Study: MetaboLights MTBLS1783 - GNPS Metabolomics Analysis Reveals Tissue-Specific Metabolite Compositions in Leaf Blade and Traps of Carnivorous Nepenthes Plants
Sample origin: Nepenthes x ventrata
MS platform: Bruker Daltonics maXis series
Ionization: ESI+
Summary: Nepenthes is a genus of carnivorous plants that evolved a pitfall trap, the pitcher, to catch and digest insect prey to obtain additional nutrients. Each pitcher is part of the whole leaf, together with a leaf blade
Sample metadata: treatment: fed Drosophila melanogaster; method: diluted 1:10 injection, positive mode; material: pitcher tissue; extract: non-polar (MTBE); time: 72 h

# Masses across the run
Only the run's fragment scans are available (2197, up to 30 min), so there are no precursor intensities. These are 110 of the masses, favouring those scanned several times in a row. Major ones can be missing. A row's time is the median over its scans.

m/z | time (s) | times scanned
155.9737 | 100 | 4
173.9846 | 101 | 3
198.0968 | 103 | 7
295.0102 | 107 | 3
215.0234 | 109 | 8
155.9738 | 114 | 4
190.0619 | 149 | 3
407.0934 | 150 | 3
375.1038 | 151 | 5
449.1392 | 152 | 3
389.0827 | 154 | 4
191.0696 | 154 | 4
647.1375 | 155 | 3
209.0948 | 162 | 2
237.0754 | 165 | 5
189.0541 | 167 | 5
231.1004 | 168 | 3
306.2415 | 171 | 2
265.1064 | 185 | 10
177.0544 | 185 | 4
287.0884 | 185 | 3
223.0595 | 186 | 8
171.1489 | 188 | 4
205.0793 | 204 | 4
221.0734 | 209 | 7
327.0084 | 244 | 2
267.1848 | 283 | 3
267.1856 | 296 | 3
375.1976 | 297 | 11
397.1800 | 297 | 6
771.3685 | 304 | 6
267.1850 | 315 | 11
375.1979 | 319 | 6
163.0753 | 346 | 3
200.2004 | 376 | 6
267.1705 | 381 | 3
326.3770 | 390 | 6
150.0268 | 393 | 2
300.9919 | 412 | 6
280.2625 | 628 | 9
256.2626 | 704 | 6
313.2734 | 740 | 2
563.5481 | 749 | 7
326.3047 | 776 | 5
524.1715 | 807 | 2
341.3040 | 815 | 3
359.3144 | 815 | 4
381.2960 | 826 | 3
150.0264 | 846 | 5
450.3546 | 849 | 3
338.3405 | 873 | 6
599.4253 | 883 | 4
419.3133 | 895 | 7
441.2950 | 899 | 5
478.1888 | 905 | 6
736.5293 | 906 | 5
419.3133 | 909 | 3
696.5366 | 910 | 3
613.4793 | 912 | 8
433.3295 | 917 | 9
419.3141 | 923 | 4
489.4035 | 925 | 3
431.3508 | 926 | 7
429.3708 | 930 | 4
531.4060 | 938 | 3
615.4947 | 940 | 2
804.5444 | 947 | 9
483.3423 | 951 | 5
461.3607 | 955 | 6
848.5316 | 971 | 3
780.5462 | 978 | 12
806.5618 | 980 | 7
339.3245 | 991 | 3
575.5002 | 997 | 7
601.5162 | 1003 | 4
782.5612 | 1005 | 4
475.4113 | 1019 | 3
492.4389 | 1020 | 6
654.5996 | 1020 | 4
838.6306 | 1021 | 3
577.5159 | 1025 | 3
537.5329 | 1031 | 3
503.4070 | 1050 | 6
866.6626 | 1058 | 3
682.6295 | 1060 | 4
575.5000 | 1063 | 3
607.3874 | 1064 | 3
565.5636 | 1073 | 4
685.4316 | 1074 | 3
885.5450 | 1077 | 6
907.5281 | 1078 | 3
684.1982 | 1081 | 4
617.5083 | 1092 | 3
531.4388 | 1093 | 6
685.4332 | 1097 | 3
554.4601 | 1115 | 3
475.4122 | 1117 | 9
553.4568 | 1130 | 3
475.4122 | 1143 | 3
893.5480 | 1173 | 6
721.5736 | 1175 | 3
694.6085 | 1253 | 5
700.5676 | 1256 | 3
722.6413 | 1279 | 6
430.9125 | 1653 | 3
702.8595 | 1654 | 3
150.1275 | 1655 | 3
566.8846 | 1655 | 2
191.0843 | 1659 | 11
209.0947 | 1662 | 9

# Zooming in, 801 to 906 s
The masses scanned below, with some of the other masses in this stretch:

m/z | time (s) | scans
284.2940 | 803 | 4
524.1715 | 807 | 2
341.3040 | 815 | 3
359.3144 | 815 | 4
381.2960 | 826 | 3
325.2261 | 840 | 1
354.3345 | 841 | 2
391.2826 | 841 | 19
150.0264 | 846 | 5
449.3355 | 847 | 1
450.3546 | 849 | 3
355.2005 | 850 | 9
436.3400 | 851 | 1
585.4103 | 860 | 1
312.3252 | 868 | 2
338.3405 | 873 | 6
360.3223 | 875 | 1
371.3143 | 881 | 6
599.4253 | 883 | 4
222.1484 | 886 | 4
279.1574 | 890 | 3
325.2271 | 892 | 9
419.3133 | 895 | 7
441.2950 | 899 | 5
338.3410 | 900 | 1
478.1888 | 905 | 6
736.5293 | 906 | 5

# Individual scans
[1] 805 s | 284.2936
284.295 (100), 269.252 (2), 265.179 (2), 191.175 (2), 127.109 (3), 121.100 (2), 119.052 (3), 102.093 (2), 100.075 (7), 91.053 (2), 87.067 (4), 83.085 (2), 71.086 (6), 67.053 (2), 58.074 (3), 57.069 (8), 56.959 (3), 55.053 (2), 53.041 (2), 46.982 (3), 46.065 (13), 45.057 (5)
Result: The ion is C18H38NO+.
Annotated peaks:
- 46.065 = C2H8N+
- 55.053 = C4H7+
- 57.069 = C4H9+
- 71.086 = C5H11+
- 83.085 = C6H11+
- 100.075 = C5H10NO+
- 121.100 = C9H13+
- 284.295 = C18H38NO+ precursor
Possible structures for C18H37NO [M+H]+ (probability):
- 1-deoxy-3-dehydrosphinganine, CCCCCCCCCCCCCCCC(=O)C(C)N: 0.06
- N-ethylpalmitamide, CCCCCCCCCCCCCCCC(=O)NCC: 0.06
- none of these: 0.88

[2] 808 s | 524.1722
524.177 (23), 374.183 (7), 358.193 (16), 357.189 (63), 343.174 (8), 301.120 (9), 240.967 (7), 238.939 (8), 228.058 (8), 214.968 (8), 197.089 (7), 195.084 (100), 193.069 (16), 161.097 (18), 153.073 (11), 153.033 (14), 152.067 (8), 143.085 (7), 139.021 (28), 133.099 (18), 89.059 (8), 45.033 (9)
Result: By mass alone: 143.085 C11H11+, 89.059 C4H9O2+, 45.033 C2H5O+.

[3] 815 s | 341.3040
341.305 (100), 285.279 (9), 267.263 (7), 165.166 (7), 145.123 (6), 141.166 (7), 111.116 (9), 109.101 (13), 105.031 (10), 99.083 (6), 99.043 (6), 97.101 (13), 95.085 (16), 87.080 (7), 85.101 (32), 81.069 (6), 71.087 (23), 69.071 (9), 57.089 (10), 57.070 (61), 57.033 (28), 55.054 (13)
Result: The ion is C21H41O3+.
Annotated peaks:
- 55.054 = C4H7+
- 57.033 = C3H5O+
- 57.070 = C4H9+
- 85.101 = C6H13+
- 87.080 = C5H11O+
- 95.085 = C7H11+
- 97.101 = C7H13+
- 99.043 = C5H7O2+
- 109.101 = C8H13+
- 111.116 = C8H15+
- 145.123 = C8H17O2+
- 285.279 = C18H37O2+
- 341.305 = C21H41O3+ precursor

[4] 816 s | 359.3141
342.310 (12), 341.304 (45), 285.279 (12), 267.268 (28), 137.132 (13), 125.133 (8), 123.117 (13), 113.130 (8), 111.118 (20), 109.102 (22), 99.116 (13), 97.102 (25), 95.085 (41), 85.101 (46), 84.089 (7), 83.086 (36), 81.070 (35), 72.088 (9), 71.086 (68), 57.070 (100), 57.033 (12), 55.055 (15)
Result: Likely formula C21H42O4 ([M+H]+, ion C21H43O4+). Likely class: Glycerolipids.
Annotated peaks:
- 55.055 = C4H7+
- 57.033 = C3H5O+
- 57.070 = C4H9+
- 71.086 = C5H11+
- 81.070 = C6H9+
- 83.086 = C6H11+
- 85.101 = C6H13+
- 95.085 = C7H11+
- 99.116 = C7H15+
- 109.102 = C8H13+
- 123.117 = C9H15+
- 137.132 = C10H17+
- 267.268 = C18H35O+
- 285.279 = C18H37O2+
- 341.304 = C21H41O3+

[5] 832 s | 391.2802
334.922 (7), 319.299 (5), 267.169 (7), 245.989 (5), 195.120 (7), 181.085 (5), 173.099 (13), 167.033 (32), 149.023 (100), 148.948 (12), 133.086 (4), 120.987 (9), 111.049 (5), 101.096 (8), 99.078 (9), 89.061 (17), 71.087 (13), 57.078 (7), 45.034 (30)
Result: Ion formula probably C22H40NaO4+.

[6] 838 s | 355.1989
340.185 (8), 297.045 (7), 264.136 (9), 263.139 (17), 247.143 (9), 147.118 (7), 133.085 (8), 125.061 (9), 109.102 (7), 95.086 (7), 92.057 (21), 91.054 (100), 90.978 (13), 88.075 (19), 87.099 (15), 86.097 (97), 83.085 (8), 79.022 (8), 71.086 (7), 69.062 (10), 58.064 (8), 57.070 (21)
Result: The ion is C21H27N2O3+. This scan alone may not settle the call.
Annotated peaks:
- 57.070 = C4H9+
- 83.085 = C6H11+
- 86.097 = C5H12N+
- 88.075 = C4H10NO+
- 91.054 = C7H7+
- 95.086 = C7H11+
- 247.143 = C14H19N2O2+
- 263.139 = C14H19N2O3+

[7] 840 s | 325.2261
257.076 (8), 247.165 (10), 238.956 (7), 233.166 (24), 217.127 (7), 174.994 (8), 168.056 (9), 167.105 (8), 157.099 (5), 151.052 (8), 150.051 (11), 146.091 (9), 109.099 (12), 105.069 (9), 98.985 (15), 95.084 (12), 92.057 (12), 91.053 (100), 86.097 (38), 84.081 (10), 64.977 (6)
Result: The ion is C21H29N2O+. This scan alone may not settle the call.

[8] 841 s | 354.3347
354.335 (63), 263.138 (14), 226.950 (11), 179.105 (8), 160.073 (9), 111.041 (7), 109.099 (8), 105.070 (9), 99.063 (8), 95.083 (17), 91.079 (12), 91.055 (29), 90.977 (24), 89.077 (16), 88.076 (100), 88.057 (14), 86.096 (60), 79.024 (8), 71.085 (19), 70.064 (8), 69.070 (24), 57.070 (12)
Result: The ion is C22H44NO2+.
Annotated peaks:
- 57.070 = C4H9+
- 69.070 = C5H9+
- 70.064 = C4H8N+
- 71.085 = C5H11+
- 86.096 = C5H12N+
- 88.076 = C4H10NO+
- 91.055 = C7H7+
- 105.070 = C8H9+
- 354.335 = C22H44NO2+ precursor

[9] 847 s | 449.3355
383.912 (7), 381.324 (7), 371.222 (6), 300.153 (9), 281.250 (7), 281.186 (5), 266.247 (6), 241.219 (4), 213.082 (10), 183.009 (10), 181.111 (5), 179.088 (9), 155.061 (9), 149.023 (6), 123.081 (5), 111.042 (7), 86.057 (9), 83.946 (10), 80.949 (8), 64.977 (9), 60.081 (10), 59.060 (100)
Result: Ion formula probably C26H45N2O4+.
Annotated peaks:
- 59.060 = C2H7N2+
- 60.081 = C3H10N+
- 123.081 = C8H11O+
- 149.023 = C8H5O3+
- 155.061 = C10H7N2+
- 266.247 = C17H32NO+
- 281.186 = C15H25N2O3+

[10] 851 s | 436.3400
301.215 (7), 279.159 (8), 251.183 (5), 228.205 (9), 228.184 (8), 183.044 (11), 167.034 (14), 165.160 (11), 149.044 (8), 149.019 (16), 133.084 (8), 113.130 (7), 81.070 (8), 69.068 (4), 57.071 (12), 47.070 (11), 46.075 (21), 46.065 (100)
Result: The ion is C26H46NO4+. Likely class: Benzene and substituted derivatives.
Annotated peaks:
- 57.071 = C4H9+
- 81.070 = C6H9+
- 167.034 = C8H7O4+
- 279.159 = C16H23O4+

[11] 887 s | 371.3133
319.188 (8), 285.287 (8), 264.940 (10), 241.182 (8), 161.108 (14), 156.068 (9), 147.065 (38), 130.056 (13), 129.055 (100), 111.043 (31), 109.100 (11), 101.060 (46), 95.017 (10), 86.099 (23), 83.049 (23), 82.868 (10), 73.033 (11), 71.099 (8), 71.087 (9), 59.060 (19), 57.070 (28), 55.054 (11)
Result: Likely Di(2-ethylhexyl) adipate, CCCCC(CC)COC(=O)CCCCC(=O)OCC(CC)CCCC (C22H42O4, [M+H]+). Likely class: Fatty Acyls.
Annotated peaks:
- 55.054 = C4H7+
- 57.070 = C4H9+ (*CCCC)
- 83.049 = C5H7O+
- 101.060 = C5H9O2+
- 109.100 = C8H13+
- 111.043 = C6H7O2+
- 129.055 = C6H9O3+
- 147.065 = C6H11O4+
Possible structures for C22H42O4 [M+H]+ (probability):
- Di(2-ethylhexyl) adipate, CCCCC(CC)COC(=O)CCCCC(=O)OCC(CC)CCCC: 0.82
- none of these: 0.18

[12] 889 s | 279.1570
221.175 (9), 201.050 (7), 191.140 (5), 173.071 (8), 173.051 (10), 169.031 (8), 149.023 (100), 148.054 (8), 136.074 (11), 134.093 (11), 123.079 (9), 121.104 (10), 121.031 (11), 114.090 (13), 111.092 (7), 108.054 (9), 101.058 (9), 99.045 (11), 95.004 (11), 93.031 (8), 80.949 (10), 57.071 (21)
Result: Likely formula C16H22O4 ([M+H]+, ion C16H23O4+). Likely class: Benzene and substituted derivatives.
Annotated peaks:
- 57.071 = C4H9+
- 99.045 = C5H7O2+
- 149.023 = C8H5O3+
Possible structures for C16H22O4 [M+H]+ (probability):
- Dibutyl phthalate, CCCCOC(=O)c1ccccc1C(=O)OCCCC: 0.28
- Diisobutyl phthalate, CC(C)COC(=O)c1ccccc1C(=O)OCC(C)C: 0.09
- Octyl hydrogen phthalate, CCCCCCCCOC(=O)c1ccccc1C(=O)O: 0.06
- none of these: 0.57

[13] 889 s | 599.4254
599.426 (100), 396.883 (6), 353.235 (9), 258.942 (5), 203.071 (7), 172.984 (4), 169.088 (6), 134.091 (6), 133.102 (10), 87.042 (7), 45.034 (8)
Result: Ion formula probably C35H60NaO6+. This scan alone may not settle the call.

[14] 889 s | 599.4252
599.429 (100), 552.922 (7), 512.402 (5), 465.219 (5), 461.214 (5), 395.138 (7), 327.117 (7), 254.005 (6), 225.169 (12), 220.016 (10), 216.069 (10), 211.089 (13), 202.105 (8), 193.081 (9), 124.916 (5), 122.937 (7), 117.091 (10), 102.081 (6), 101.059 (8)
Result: Ion formula probably C35H60NaO6+. This scan alone may not settle the call.

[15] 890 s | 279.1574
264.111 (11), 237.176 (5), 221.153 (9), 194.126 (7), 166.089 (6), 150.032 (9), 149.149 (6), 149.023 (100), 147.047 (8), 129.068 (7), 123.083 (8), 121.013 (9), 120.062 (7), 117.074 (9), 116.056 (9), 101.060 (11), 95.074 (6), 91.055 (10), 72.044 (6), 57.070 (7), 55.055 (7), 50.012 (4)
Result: [M+H]+ of C16H22O4; a weak lead is Dibutyl phthalate, CCCCOC(=O)c1ccccc1C(=O)OCCCC or something close to it.
Annotated peaks:
- 55.055 = C4H7+
- 57.070 = C4H9+
- 91.055 = C7H7+
- 101.060 = C5H9O2+
- 149.023 = C8H5O3+
- 221.153 = C14H21O2+
Possible structures for C16H22O4 [M+H]+ (probability):
- Dibutyl phthalate, CCCCOC(=O)c1ccccc1C(=O)OCCCC: 0.23
- Octyl hydrogen phthalate, CCCCCCCCOC(=O)c1ccccc1C(=O)O: 0.04
- Diisobutyl phthalate, CC(C)COC(=O)c1ccccc1C(=O)OCC(C)C: 0.04
- Butyl isobutyl phthalate, CCCCOC(=O)c1ccccc1C(=O)OCC(C)C: 0.03
- none of these: 0.66

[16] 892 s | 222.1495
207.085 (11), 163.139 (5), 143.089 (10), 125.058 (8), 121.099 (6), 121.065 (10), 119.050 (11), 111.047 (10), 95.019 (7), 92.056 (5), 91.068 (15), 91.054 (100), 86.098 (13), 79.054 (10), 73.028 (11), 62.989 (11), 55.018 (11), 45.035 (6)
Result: By mass alone: 121.065 C8H9O+, 91.054 C7H7+, 79.054 C6H7+, 73.028 C3H5O2+, 55.018 C3H3O+.

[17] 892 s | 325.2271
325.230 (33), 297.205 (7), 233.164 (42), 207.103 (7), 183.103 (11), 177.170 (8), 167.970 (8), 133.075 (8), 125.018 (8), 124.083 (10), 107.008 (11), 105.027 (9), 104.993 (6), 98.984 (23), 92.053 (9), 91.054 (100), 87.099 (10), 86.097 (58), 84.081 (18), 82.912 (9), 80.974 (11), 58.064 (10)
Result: Likely Denatonium, CC[N+](CC)(CC(=O)Nc1c(C)cccc1C)Cc1ccccc1 (C21H29N2O, [M]+). Likely class: Carboxylic acids and derivatives.
Annotated peaks:
- 58.064 = C3H8N+
- 84.081 = C5H10N+
- 86.097 = C5H12N+
- 91.054 = C7H7+ benzyl/tropylium
- 133.075 = C8H9N2+
- 183.103 = C13H13N+•
- 233.164 = C14H21N2O+
- 325.230 = C21H29N2O+ precursor
Possible structures for C21H29N2O [M]+ (probability):
- Denatonium, CC[N+](CC)(CC(=O)Nc1c(C)cccc1C)Cc1ccccc1: 0.85
- none of these: 0.15

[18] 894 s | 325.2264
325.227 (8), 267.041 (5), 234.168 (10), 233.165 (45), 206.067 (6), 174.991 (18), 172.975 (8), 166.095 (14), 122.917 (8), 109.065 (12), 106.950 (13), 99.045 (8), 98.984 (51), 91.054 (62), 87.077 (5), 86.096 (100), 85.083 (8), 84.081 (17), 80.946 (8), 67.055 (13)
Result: Likely Denatonium, CC[N+](CC)(CC(=O)Nc1c(C)cccc1C)Cc1ccccc1 (C21H29N2O, [M]+). Likely class: Carboxylic acids and derivatives.
Annotated peaks:
- 67.055 = C5H7+
- 84.081 = C5H10N+
- 86.096 = C5H12N+
- 91.054 = C7H7+ benzyl/tropylium
- 109.065 = C7H9O+
- 233.165 = C14H21N2O+
- 325.227 = C21H29N2O+ precursor
Possible structures for C21H29N2O [M]+ (probability):
- Denatonium, CC[N+](CC)(CC(=O)Nc1c(C)cccc1C)Cc1ccccc1: 0.87
- none of these: 0.13

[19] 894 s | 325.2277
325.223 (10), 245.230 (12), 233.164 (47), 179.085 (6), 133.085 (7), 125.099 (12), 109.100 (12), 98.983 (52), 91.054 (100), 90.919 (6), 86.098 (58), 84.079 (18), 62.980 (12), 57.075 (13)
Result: The ion is C21H29N2O+. This scan alone may not settle the call.

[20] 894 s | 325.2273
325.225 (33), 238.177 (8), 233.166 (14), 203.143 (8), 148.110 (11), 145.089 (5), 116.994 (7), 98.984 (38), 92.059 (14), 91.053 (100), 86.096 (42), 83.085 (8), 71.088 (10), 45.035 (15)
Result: Likely Denatonium, CC[N+](CC)(CC(=O)Nc1c(C)cccc1C)Cc1ccccc1 (C21H29N2O, [M]+). Likely class: Carboxylic acids and derivatives.
Annotated peaks:
- 83.085 = C6H11+
- 86.096 = C5H12N+
- 91.053 = C7H7+ benzyl/tropylium
- 203.143 = C14H19O+
- 325.225 = C21H29N2O+ precursor
Possible structures for C21H29N2O [M]+ (probability):
- Denatonium, CC[N+](CC)(CC(=O)Nc1c(C)cccc1C)Cc1ccccc1: 0.86
- none of these: 0.14

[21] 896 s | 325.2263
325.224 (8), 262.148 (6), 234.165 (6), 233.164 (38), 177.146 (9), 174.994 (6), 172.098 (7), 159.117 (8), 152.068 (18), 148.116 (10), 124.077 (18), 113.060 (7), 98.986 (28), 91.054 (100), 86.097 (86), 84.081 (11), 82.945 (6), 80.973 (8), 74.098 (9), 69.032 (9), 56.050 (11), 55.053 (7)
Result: Likely Denatonium, CC[N+](CC)(CC(=O)Nc1c(C)cccc1C)Cc1ccccc1 (C21H29N2O, [M]+). Likely class: Carboxylic acids and derivatives.
Annotated peaks:
- 55.053 = C4H7+
- 56.050 = C3H6N+
- 84.081 = C5H10N+
- 86.097 = C5H12N+
- 91.054 = C7H7+ benzyl/tropylium
- 159.117 = C12H15+
- 233.164 = C14H21N2O+
- 325.224 = C21H29N2O+ precursor
Possible structures for C21H29N2O [M]+ (probability):
- Denatonium, CC[N+](CC)(CC(=O)Nc1c(C)cccc1C)Cc1ccccc1: 0.86
- none of these: 0.14

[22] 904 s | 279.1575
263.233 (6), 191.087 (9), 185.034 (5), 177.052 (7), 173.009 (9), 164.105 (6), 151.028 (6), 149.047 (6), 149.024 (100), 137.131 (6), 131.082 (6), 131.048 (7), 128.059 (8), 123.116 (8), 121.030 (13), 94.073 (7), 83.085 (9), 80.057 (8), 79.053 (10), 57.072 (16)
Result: Likely formula C16H22O4 ([M+H]+, ion C16H23O4+). Likely class: Benzene and substituted derivatives.
Annotated peaks:
- 79.053 = C6H7+
- 83.085 = C6H11+
- 123.116 = C9H15+
- 131.048 = C9H7O+
- 149.024 = C8H5O3+
Possible structures for C16H22O4 [M+H]+ (probability):
- Dibutyl phthalate, CCCCOC(=O)c1ccccc1C(=O)OCCCC: 0.39
- O=C1CCC2(CC1)OOC1(O2)C2CC3CC(C2)CC1C3: 0.17
- Diisobutyl phthalate, CC(C)COC(=O)c1ccccc1C(=O)OCC(C)C: 0.10
- Butyl isobutyl phthalate, CCCCOC(=O)c1ccccc1C(=O)OCC(C)C: 0.04
- none of these: 0.30

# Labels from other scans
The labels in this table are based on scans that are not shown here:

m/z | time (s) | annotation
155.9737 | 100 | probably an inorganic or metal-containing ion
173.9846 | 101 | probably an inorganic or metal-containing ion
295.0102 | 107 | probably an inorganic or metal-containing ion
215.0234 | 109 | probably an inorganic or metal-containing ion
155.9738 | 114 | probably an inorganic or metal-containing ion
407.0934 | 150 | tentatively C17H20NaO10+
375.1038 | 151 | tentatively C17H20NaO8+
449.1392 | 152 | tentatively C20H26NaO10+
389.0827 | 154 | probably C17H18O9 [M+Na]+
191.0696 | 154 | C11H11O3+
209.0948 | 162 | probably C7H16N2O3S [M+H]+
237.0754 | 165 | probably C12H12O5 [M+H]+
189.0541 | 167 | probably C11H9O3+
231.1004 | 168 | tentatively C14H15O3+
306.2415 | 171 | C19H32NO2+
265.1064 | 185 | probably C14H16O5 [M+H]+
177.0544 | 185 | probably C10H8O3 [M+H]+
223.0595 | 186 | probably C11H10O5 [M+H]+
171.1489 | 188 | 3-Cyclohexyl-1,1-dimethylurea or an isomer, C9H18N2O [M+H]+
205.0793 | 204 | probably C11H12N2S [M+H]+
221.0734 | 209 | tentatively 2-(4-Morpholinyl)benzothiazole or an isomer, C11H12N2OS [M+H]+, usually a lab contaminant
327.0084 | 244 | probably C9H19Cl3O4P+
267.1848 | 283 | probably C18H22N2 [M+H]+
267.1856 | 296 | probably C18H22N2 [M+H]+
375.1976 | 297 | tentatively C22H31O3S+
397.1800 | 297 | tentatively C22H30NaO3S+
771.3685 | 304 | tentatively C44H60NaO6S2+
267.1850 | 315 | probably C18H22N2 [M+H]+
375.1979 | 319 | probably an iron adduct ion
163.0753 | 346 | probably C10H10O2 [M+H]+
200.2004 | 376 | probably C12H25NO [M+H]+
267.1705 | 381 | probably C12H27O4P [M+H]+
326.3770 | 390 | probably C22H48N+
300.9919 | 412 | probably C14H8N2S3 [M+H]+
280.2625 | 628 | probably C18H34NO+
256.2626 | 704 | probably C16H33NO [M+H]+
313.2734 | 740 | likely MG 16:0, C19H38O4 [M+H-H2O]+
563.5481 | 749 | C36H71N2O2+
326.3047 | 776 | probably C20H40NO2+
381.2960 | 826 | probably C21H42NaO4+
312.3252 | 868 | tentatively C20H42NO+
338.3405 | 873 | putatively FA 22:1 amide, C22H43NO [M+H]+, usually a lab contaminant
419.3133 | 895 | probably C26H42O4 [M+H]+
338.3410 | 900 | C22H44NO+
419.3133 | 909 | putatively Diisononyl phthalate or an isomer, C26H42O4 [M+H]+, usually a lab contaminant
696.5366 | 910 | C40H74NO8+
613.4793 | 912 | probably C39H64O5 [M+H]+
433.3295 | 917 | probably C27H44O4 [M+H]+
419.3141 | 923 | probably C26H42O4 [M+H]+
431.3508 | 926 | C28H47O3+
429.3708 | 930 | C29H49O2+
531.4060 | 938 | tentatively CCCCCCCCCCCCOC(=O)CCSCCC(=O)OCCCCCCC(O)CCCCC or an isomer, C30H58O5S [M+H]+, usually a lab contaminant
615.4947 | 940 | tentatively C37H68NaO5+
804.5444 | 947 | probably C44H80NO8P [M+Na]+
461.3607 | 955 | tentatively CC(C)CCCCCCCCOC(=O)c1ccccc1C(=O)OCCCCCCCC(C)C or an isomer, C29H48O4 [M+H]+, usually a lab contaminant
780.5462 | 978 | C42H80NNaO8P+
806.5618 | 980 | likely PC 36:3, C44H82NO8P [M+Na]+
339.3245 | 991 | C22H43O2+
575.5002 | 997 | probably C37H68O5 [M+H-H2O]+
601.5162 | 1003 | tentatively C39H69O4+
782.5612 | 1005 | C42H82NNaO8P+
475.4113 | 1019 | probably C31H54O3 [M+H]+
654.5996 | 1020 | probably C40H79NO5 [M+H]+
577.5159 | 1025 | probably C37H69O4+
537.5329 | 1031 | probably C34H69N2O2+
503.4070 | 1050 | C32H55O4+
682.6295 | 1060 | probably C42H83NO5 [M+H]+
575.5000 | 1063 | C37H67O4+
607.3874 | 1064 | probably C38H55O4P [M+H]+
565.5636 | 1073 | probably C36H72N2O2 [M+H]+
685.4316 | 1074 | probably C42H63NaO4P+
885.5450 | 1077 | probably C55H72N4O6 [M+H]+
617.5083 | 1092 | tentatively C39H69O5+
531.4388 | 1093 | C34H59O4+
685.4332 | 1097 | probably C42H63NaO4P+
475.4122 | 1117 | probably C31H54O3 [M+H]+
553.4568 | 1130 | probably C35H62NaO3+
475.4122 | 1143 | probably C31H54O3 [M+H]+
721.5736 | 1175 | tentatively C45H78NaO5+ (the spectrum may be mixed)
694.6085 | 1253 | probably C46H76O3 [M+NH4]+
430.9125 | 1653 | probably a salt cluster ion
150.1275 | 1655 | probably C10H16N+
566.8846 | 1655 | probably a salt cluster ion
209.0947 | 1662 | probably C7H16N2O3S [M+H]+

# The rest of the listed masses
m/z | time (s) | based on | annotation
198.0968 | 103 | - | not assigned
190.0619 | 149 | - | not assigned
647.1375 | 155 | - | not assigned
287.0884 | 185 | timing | probably [M+Na]+ of the molecule that gives 265.1064 (C14H16O5)
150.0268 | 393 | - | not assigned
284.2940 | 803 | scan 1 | C18H38NO+
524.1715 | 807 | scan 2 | not assigned
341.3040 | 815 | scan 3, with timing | probably [M+H-H2O]+ of the molecule that gives 359.3144 (C21H42O4)
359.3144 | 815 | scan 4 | probably C21H42O4 [M+H]+
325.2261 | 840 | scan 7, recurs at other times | probably C21H29N2O+ (perhaps background, or a peak's tail)
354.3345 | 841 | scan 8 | C22H44NO2+
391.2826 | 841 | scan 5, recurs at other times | tentatively C22H40NaO4+ (perhaps background, or a peak's tail)
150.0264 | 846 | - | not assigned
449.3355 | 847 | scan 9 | tentatively C26H45N2O4+
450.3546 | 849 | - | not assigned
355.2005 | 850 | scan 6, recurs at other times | probably C21H27N2O3+ (perhaps background, or a peak's tail)
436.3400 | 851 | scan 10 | C26H46NO4+
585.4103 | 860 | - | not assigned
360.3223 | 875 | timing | probably [M+Na]+ of the molecule that gives 338.3405 (putatively FA 22:1 amide), usually a lab contaminant
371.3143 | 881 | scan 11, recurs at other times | likely Di(2-ethylhexyl) adipate, C22H42O4 [M+H]+, usually a lab contaminant (perhaps background, or a peak's tail)
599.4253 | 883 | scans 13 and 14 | tentatively C35H60NaO6+
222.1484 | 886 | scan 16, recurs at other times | not assigned (perhaps background, or a peak's tail)
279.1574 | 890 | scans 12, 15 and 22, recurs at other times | tentatively Dibutyl phthalate or an isomer, C16H22O4 [M+H]+, usually a lab contaminant (perhaps background, or a peak's tail)
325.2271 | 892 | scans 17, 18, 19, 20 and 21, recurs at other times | likely Denatonium, C21H29N2O [M]+, usually a lab contaminant (perhaps background, or a peak's tail)
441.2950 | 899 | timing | probably [M+Na]+ of the molecule that gives 419.3133 (C26H42O4)
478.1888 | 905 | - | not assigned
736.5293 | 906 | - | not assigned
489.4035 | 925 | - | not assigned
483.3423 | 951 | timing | probably [M+Na]+ of the molecule that gives 461.3607 (C29H48O4), usually a lab contaminant
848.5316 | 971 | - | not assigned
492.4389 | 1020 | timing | probably [M+NH4]+ of the molecule that gives 475.4113 (C31H54O3)
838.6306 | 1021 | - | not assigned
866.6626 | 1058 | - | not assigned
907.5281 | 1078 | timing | probably [M+Na]+ of the molecule that gives 885.5450 (C55H72N4O6)
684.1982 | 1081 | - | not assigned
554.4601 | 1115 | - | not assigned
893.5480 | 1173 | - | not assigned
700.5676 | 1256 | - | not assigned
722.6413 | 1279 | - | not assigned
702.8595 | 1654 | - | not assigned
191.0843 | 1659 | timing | probably [M+H-H2O]+ of the molecule that gives 209.0947 (C7H16N2O3S)

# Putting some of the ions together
- At 185 s, 2 masses probably come from one molecule, C14H16O5: 265.1064 [M+H]+ and 287.0884 [M+Na]+.
- At 815 s, 2 masses probably come from one molecule, C21H42O4: 359.3144 [M+H]+ and 341.3040 [M+H-H2O]+.
- At 873 s, 2 masses probably come from one molecule, putatively FA 22:1 amide (C22H43NO), usually a lab contaminant: 338.3405 [M+H]+ and 360.3223 [M+Na]+.
- At 895 s, 2 masses probably come from one molecule, C26H42O4: 419.3133 [M+H]+ and 441.2950 [M+Na]+.
- At 955 s, 2 masses probably come from one molecule, tentatively CC(C)CCCCCCCCOC(=O)c1ccccc1C(=O)OCCCCCCCC(C)C or an isomer (C29H48O4), usually a lab contaminant: 461.3607 [M+H]+ and 483.3423 [M+Na]+.
- At 1019 s, 2 masses probably come from one molecule, C31H54O3: 475.4113 [M+H]+ and 492.4389 [M+NH4]+.
- At 1077 s, 2 masses probably come from one molecule, C55H72N4O6: 885.5450 [M+H]+ and 907.5281 [M+Na]+.
- At 1662 s, 2 masses probably come from one molecule, C7H16N2O3S: 209.0947 [M+H]+ and 191.0843 [M+H-H2O]+.